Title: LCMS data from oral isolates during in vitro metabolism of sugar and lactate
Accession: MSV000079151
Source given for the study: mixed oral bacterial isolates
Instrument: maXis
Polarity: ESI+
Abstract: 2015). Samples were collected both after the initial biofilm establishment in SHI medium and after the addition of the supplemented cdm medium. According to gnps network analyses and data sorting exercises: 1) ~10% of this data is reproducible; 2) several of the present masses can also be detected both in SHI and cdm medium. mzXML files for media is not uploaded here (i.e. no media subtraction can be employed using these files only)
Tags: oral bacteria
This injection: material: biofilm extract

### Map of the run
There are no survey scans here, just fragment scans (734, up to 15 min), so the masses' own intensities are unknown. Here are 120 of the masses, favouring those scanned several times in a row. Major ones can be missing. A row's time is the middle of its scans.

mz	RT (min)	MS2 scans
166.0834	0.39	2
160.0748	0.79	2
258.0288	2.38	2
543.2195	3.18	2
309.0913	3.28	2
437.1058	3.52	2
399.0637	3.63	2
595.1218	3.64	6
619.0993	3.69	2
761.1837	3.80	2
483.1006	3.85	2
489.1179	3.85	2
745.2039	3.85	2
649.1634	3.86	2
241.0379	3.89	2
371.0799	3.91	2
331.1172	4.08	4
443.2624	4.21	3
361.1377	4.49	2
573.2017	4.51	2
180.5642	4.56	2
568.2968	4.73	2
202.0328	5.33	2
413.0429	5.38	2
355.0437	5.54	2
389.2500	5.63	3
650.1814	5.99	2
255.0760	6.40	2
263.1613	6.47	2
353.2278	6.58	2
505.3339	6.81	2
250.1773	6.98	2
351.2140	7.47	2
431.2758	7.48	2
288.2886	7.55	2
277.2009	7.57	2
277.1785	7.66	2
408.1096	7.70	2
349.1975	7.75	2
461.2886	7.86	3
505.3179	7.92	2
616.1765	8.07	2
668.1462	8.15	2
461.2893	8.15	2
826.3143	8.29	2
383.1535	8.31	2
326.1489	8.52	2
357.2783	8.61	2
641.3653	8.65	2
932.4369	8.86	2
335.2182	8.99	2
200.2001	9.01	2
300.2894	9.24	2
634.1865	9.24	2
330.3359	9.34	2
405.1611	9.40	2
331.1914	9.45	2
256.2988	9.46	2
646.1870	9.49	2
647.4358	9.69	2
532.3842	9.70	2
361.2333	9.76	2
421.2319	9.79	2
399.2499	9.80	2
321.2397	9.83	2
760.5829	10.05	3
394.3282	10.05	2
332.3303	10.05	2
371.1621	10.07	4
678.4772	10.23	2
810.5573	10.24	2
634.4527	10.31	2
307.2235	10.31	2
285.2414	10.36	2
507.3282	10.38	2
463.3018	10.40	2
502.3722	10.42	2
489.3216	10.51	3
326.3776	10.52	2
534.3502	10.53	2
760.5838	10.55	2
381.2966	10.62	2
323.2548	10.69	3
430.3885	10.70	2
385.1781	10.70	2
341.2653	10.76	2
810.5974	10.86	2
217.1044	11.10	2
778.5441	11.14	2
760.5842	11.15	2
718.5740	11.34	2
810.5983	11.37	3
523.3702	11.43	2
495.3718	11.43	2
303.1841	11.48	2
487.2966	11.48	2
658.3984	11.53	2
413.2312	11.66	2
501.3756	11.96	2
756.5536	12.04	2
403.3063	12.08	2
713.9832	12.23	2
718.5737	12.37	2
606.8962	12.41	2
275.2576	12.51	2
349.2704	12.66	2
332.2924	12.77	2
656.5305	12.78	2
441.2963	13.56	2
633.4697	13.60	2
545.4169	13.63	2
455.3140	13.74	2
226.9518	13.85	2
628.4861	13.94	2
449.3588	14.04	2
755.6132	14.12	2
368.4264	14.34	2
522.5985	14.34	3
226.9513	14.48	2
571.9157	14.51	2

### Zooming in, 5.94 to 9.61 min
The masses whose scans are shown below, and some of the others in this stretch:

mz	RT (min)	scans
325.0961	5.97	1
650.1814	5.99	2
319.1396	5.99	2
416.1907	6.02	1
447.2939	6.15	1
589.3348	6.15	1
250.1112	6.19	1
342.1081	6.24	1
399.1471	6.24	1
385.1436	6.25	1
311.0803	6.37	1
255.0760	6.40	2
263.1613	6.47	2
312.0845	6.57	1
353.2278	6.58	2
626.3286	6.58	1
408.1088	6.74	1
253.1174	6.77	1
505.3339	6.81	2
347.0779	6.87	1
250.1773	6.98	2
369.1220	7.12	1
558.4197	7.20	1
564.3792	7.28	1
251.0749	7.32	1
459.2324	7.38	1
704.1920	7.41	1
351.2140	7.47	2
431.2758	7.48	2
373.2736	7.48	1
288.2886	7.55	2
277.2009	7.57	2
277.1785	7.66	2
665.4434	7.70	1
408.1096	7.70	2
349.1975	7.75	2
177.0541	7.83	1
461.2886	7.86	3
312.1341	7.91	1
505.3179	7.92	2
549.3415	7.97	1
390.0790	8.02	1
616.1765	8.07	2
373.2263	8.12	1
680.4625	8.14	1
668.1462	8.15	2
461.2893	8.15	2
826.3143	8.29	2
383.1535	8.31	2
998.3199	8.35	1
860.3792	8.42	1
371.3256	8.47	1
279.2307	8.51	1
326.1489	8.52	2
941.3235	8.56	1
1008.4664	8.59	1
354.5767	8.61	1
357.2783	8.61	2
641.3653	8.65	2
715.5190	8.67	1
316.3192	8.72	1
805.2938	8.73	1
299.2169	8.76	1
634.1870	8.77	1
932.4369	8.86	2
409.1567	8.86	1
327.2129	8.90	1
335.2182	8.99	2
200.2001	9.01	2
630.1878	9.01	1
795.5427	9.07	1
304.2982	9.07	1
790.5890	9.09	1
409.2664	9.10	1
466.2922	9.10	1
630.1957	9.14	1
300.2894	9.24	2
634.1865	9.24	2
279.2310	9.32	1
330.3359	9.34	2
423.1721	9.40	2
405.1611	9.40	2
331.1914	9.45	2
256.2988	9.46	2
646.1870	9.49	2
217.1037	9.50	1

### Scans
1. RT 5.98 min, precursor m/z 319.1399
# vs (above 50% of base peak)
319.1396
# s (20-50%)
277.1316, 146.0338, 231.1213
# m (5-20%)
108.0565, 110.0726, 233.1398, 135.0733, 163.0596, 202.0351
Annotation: Precursor loses C3H2O3 to 233.1398. Formula: undetermined. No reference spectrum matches.

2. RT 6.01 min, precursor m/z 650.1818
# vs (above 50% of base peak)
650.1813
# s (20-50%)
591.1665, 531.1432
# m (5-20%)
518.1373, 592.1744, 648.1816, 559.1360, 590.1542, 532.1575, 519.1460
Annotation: Precursor loses C2H4O2 to 590.1542, C5H8O4 to 518.1373. Formula: undetermined. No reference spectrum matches.

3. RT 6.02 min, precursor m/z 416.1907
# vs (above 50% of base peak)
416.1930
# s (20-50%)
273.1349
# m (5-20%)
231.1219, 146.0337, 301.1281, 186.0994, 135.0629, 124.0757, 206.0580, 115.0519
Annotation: Formula: undetermined. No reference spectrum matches.

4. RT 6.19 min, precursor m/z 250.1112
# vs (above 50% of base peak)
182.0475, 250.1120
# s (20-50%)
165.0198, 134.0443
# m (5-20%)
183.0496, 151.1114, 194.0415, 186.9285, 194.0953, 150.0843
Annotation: Precursor loses C5H8 to 182.0475. Tentative formulas, best first: C10H20NO4S+ 0.53. Top candidate: [M+H]+ of C10H19NO4S. If C10H20NO4S+: fragments: 182.0475 C5H12NO4S+, 165.0198 C5H9O4S+, 151.1114 C10H15O+, 134.0443 C4H8NO4+. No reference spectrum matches.

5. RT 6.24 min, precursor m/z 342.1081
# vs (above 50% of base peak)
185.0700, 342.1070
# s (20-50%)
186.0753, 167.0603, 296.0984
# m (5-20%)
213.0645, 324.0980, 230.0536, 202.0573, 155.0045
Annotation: Precursor loses H2O to 324.0980, CH2O2 to 296.0984, C5H7NO3 to 213.0645. Formula: undetermined. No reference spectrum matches.

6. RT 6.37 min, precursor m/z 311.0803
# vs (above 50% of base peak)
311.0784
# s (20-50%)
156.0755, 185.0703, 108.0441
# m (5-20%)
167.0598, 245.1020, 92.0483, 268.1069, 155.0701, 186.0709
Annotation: [M+H]+ of C12H14N4O4S; best candidate, uncertain: Sulfadimethoxine, COc1cc(NS(=O)(=O)c2ccc(N)cc2)nc(OC)n1. Class: Benzene and substituted derivatives.
Structure candidates for C12H14N4O4S [M+H]+, most likely first:
0.62 Sulfadimethoxine, COc1cc(NS(=O)(=O)c2ccc(N)cc2)nc(OC)n1
0.10 Sulfadoxine, COc1ncnc(NS(=O)(=O)c2ccc(N)cc2)c1OC
0.06 sulphamoprine, COc1cc(OC)nc(NS(=O)(=O)c2ccc(N)cc2)n1
0.22 none of these
Peak assignments:
311.0784 C12H15N4O4S+ (precursor)
245.1020 C12H13N4O2+ loss of H2O2S
156.0755 C6H10N3O2+
155.0701 C8H11O3+
108.0441 C6H6NO+
92.0483 C6H6N+

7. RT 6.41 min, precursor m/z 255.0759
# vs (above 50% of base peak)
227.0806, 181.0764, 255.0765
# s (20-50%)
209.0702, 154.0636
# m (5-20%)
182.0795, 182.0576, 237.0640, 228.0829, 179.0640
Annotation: Ion C14H11N2O3+, likely [M+H]+ of C14H10N2O3; structure open.
Structure candidates for C14H10N2O3 [M+H]+, most likely first:
0.15 9H-Pyrido(3,4-b)indole-3-carboxylic acid, 1-acetyl-, CC(=O)c1nc(C(=O)O)cc2c1[nH]c1ccccc12
0.10 O=C(O)c1cc2c([nH]c3ccccc32)c(C=CO)n1 (in silico)
0.75 none of these
Peak assignments:
255.0765 C14H11N2O3+ (precursor)
237.0640 C14H9N2O2+ loss of H2O
227.0806 C13H11N2O2+ loss of CO
209.0702 C13H9N2O+ loss of CH2O2
182.0576 C12H8NO+ loss of C2H3NO2
181.0764 C12H9N2+ loss of C2H2O3
154.0636 C11H8N+

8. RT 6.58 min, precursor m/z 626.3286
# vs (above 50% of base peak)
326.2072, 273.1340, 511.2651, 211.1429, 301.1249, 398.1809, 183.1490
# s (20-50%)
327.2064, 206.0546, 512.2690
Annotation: Ion C31H44N7O7+, likely [M+H]+ of C31H43N7O7; structure open.
Peak assignments:
211.1429 C11H19N2O2+
206.0546 C9H8N3O3+
183.1490 C10H19N2O+

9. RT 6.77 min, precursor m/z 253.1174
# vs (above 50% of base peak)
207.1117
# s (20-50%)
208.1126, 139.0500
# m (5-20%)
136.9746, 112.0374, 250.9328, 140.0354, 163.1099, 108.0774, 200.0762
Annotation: Precursor loses CH2O2 to 207.1117. Tentative formulas, best first: C12H17N2O4+ 0.16. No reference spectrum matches.

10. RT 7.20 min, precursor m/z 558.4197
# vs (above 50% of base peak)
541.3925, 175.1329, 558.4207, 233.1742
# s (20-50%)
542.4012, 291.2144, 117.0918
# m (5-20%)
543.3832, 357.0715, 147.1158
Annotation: Precursor loses NH3 to 541.3925. Formula: undetermined. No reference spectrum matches.

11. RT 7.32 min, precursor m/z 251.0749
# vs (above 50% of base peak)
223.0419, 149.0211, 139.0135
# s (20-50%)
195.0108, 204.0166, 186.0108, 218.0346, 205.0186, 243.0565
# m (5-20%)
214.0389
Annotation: Precursor loses C2H4 to 223.0419, C4H8 to 195.0108. Formula: undetermined. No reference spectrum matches.

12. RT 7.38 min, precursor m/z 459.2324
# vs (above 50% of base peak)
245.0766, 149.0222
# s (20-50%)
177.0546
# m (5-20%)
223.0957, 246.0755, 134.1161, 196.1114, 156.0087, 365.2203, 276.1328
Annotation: By mass alone: 134.1161 C6H16NO2+. Tentative formulas, best first: C25H35N2O4S+ 0.09. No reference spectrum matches.

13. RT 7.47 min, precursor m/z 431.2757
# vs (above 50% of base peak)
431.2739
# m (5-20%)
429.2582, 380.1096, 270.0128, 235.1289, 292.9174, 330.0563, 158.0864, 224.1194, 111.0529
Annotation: Tentative composition C24H40NaO5+. Another ion of the same compound would help confirm this.

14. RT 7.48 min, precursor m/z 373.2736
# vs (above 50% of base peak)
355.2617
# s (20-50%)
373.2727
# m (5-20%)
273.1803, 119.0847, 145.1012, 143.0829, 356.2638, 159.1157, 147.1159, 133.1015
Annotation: Tentative composition C24H37O3+. Class: Steroids and steroid derivatives.
Peak assignments:
373.2727 C24H37O3+ (precursor)
355.2617 C24H35O2+ loss of H2O
159.1157 C12H15+
147.1159 C11H15+
145.1012 C11H13+
133.1015 C10H13+
119.0847 C9H11+

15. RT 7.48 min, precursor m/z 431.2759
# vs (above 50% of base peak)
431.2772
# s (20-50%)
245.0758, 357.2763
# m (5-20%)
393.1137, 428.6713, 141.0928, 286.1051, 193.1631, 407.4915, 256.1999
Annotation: Tentative composition C24H40NaO5+. Another ion of the same compound would help confirm this. Some main peaks are unassigned, so the spectrum may be mixed.

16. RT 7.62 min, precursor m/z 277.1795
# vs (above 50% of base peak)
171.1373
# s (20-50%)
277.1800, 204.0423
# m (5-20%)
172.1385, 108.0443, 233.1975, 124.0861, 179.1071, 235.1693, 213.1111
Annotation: Precursor loses C2H2O to 235.1693. Tentative formulas, best first: C17H25O3+ 0.26. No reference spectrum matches.

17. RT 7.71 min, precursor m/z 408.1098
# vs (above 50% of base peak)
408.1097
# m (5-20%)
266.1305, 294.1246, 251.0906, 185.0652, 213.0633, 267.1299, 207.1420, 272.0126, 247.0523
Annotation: Tentative formulas, best first: C14H22N3O9S+ 0.14. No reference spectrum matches.

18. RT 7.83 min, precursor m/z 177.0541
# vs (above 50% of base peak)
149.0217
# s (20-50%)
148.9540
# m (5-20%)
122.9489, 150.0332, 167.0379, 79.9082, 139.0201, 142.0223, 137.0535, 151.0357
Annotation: Precursor loses C2H4 to 149.0217. Tentative formulas, best first: C10H9O3+ 0.10. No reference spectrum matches.

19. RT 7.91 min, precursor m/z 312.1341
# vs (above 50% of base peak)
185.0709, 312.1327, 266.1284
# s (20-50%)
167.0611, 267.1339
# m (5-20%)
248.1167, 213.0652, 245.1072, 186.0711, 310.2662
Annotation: [M+H]+ of C17H17N3O3; best candidate, uncertain: CC(C)C(NC(=O)c1cc2c(cn1)[nH]c1ccccc12)C(=O)O.
Structure candidates for C17H17N3O3 [M+H]+, most likely first:
0.50 CC(C)C(NC(=O)c1cc2c(cn1)[nH]c1ccccc12)C(=O)O
0.05 CC(C)C(NC(=O)c1nccc2c1[nH]c1ccccc12)C(=O)O (in silico)
0.45 none of these
Peak assignments:
312.1327 C17H18N3O3+ (precursor)
266.1284 C16H16N3O+ loss of CH2O2
248.1167 C16H14N3+ loss of CH2O2 + H2O
213.0652 C12H9N2O2+ loss of C5H9NO
185.0709 C11H9N2O+
167.0611 C11H7N2+

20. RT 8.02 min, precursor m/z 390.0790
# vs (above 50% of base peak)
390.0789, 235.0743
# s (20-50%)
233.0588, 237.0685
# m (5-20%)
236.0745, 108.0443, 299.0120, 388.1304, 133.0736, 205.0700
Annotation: Precursor loses C3H9NO2 to 299.0120. Tentative formulas, best first: C17H16N3O6S+ 0.08. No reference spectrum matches.

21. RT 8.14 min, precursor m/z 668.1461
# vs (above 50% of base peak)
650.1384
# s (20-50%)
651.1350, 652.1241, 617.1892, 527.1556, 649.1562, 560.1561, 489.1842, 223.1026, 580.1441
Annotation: Level 4: C26H32F2NO15S+.
Peak assignments:
650.1384 C26H30F2NO14S+ loss of H2O

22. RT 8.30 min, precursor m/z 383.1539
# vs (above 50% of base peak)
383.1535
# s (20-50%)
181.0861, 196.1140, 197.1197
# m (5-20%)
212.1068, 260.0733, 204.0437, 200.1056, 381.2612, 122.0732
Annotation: Tentative composition C20H23N4O2S+. A better scan would help confirm this.
Peak assignments:
383.1535 C20H23N4O2S+ (precursor)
260.0733 C14H14NO2S+
212.1068 C14H14NO+
200.1056 C13H14NO+
122.0732 C3H12N3S+

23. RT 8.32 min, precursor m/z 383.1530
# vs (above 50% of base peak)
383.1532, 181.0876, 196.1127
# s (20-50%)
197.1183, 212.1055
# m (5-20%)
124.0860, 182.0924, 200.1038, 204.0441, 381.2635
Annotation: Tentative composition C20H23N4O2S+. Class: Benzene and substituted derivatives.
Peak assignments:
383.1532 C20H23N4O2S+ (precursor)
212.1055 C14H14NO+
124.0860 C6H10N3+

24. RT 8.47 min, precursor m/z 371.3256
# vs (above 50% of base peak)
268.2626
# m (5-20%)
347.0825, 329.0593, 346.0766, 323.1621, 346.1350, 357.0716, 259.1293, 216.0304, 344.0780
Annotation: Tentative formulas, best first: C21H43N2O3+ 0.26. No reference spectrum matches.

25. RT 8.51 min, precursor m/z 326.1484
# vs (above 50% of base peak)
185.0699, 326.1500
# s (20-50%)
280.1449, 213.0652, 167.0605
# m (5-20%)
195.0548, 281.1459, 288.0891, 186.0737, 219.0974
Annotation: Ion C18H20N3O3+, likely [M+H]+ of C18H19N3O3; structure open.
Structure candidates for C18H19N3O3 [M+H]+, most likely first:
0.51 CC(C)CC(NC(=O)c1cc2c(cn1)[nH]c1ccccc12)C(=O)O
0.07 CCC(C)C(NC(=O)c1cc2c(cn1)[nH]c1ccccc12)C(=O)O
0.42 none of these
Peak assignments:
326.1500 C18H20N3O3+ (precursor)
280.1449 C17H18N3O+ loss of CH2O2
213.0652 C12H9N2O2+
195.0548 C12H7N2O+
185.0699 C11H9N2O+
167.0605 C11H7N2+

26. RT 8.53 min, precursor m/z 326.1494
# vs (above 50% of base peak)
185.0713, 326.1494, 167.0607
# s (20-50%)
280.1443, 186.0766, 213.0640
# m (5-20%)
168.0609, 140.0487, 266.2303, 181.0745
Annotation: Tentative composition C18H20N3O3+.
Peak assignments:
326.1494 C18H20N3O3+ (precursor)
280.1443 C17H18N3O+ loss of CH2O2
213.0640 C12H9N2O2+
185.0713 C11H9N2O+
181.0745 C12H9N2+
167.0607 C11H7N2+
140.0487 C10H6N+

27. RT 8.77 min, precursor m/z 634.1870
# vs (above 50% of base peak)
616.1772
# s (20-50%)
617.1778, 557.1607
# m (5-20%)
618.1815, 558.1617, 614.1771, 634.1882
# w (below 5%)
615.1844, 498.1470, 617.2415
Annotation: Precursor loses H2O to 616.1772. Formula: undetermined. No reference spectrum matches.

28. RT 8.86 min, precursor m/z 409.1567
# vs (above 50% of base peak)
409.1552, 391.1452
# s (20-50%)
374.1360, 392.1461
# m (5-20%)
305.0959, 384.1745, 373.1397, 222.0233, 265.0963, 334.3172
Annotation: Precursor loses H2O to 391.1452. Tentative formulas, best first: C17H31O7P2+ 0.35. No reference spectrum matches.

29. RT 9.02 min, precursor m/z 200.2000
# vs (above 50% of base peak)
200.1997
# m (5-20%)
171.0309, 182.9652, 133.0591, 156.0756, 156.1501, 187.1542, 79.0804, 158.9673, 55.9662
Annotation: Formula: undetermined. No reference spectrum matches.

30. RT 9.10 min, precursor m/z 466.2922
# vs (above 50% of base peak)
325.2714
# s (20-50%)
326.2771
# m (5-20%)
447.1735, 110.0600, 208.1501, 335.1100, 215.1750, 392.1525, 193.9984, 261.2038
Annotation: lysophosphatidylethanolamine; LPE 17:1; C22H44NO7P; [M+H]+.
Peak assignments:
325.2714 C20H37O3+
261.2038 C14H29O4+
110.0600 C6H8NO+

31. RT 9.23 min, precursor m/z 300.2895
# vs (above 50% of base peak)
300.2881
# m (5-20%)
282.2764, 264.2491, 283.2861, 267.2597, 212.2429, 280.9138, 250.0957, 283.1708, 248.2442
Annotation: Tentative composition C18H38NO2+.

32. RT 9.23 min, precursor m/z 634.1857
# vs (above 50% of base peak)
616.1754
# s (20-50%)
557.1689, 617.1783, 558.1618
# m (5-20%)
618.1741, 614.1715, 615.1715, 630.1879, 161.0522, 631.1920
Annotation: Formula C26H30F3N3O12 ([M+H]+), rings plus double bonds: 12. No structure assigned.
Peak assignments:
616.1754 C26H29F3N3O11+ loss of H2O
614.1715 C26H30F2N3O12+ loss of HF

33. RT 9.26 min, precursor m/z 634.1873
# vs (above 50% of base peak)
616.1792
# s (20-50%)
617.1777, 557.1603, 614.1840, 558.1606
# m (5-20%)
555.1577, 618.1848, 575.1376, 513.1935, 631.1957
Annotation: Tentative formulas, best first: C26H31F3N3O12+ 0.33. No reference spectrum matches.

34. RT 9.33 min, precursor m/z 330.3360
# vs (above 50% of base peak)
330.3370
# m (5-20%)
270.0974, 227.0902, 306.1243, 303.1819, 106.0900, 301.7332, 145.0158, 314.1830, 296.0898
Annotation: Tentative composition C20H44NO2+. A better scan would help confirm this.

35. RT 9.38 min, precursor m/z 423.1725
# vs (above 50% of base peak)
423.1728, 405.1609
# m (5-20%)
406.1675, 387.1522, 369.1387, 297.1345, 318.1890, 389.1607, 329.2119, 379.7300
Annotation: Precursor loses H2O to 405.1609, 2 H2O to 387.1522, 3 H2O to 369.1387. Formula: undetermined. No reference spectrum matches.

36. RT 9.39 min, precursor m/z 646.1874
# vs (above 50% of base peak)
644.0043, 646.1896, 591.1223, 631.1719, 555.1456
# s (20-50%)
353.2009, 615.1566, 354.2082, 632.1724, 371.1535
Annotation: Formula: undetermined. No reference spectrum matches.

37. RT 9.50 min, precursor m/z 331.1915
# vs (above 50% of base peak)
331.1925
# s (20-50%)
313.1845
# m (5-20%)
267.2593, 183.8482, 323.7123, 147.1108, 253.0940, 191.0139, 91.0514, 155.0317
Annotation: Tentative composition C20H27O4+.

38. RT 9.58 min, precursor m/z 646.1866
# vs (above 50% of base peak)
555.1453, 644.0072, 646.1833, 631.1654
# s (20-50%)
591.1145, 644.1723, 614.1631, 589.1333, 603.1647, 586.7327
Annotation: Formula: undetermined. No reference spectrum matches.

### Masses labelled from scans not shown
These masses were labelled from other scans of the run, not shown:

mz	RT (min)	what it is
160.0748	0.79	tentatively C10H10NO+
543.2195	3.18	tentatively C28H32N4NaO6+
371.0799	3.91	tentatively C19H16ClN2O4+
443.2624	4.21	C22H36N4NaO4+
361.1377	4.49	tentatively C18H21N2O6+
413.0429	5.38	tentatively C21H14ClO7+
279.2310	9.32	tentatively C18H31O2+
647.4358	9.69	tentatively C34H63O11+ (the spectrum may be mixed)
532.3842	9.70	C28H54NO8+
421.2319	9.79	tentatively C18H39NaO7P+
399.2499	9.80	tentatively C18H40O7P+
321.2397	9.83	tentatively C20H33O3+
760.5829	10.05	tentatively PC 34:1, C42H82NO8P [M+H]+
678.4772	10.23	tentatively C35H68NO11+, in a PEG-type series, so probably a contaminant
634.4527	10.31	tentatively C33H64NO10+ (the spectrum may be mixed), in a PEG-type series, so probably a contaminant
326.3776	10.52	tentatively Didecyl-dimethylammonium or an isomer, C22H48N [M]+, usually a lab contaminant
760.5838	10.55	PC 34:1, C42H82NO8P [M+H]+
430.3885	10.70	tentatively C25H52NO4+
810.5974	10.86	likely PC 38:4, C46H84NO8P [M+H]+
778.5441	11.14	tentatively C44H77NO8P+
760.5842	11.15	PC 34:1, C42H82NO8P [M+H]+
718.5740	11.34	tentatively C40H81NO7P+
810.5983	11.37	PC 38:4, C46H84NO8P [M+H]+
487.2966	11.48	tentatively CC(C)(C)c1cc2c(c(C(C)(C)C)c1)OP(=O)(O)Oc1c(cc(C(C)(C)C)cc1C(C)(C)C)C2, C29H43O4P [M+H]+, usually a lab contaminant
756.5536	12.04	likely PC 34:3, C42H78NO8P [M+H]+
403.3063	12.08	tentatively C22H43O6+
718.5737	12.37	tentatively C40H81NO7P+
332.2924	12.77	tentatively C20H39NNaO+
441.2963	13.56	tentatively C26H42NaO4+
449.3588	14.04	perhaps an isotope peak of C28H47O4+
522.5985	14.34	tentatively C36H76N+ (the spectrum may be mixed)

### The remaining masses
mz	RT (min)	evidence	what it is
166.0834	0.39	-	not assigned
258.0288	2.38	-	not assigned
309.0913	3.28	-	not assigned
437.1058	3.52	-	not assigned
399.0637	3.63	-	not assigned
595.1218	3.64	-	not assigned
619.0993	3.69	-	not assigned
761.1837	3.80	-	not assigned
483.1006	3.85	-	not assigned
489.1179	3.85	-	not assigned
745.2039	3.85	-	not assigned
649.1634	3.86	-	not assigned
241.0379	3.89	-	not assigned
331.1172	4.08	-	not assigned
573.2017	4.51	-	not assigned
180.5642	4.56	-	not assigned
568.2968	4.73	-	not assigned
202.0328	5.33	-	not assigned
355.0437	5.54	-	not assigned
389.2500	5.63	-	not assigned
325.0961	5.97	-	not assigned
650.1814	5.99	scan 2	not assigned
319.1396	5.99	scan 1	not assigned
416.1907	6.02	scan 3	not assigned
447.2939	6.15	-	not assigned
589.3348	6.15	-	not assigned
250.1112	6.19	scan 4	not assigned
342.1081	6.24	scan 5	not assigned
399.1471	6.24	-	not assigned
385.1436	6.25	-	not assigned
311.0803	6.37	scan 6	tentatively Sulfadimethoxine, C12H14N4O4S [M+H]+, often an added standard
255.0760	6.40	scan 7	probably C14H10N2O3 [M+H]+
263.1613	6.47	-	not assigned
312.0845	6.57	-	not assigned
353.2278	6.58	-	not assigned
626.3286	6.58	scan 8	probably C31H43N7O7 [M+H]+
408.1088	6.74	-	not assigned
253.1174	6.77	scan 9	not assigned
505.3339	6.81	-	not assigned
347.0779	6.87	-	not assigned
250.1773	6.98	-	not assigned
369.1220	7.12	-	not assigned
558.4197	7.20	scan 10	not assigned
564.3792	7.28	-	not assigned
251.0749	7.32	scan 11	not assigned
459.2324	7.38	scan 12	not assigned
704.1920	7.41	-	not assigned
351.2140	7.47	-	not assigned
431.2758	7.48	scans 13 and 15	tentatively C24H40NaO5+
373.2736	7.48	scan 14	tentatively C24H37O3+
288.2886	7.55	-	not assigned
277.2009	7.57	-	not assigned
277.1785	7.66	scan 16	not assigned
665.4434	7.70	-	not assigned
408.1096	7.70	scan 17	not assigned
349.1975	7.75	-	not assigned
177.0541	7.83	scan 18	not assigned
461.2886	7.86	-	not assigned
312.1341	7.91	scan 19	tentatively CC(C)C(NC(=O)c1cc2c(cn1)[nH]c1ccccc12)C(=O)O, C17H17N3O3 [M+H]+
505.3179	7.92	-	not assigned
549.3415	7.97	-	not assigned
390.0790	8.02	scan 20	not assigned
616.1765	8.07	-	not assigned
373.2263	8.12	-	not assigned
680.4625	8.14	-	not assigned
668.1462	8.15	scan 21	C26H32F2NO15S+
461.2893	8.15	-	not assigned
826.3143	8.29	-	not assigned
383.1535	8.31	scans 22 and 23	tentatively C20H23N4O2S+
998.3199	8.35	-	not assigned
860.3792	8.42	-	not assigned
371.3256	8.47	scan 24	not assigned
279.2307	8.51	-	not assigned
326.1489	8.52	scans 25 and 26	probably C18H19N3O3 [M+H]+
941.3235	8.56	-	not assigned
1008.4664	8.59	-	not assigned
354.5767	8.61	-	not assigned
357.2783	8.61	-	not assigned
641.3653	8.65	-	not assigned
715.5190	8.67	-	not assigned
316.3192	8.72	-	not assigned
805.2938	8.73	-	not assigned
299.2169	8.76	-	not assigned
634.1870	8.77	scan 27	not assigned
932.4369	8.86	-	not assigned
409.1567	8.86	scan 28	not assigned
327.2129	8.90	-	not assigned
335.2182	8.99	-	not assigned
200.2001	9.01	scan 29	not assigned
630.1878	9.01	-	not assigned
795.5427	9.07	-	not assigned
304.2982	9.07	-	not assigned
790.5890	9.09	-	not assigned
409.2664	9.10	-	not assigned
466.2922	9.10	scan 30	LPE 17:1, C22H44NO7P [M+H]+
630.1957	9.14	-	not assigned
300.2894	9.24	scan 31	tentatively C18H38NO2+
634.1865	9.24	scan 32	probably C26H30F3N3O12 [M+H]+
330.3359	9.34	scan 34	tentatively C20H44NO2+
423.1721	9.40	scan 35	not assigned
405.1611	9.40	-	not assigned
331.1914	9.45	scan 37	tentatively C20H27O4+
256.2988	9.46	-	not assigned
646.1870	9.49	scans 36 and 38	not assigned
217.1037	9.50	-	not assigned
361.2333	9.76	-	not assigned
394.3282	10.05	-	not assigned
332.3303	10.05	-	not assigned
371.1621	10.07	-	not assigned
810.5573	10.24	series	probably a PEG-type polymer or detergent, one of a series 44.026 Da apart in neutral mass
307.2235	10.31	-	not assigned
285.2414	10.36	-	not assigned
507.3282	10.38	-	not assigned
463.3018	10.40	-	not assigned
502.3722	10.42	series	probably a PEG-type polymer or detergent, one of a series 44.026 Da apart in neutral mass
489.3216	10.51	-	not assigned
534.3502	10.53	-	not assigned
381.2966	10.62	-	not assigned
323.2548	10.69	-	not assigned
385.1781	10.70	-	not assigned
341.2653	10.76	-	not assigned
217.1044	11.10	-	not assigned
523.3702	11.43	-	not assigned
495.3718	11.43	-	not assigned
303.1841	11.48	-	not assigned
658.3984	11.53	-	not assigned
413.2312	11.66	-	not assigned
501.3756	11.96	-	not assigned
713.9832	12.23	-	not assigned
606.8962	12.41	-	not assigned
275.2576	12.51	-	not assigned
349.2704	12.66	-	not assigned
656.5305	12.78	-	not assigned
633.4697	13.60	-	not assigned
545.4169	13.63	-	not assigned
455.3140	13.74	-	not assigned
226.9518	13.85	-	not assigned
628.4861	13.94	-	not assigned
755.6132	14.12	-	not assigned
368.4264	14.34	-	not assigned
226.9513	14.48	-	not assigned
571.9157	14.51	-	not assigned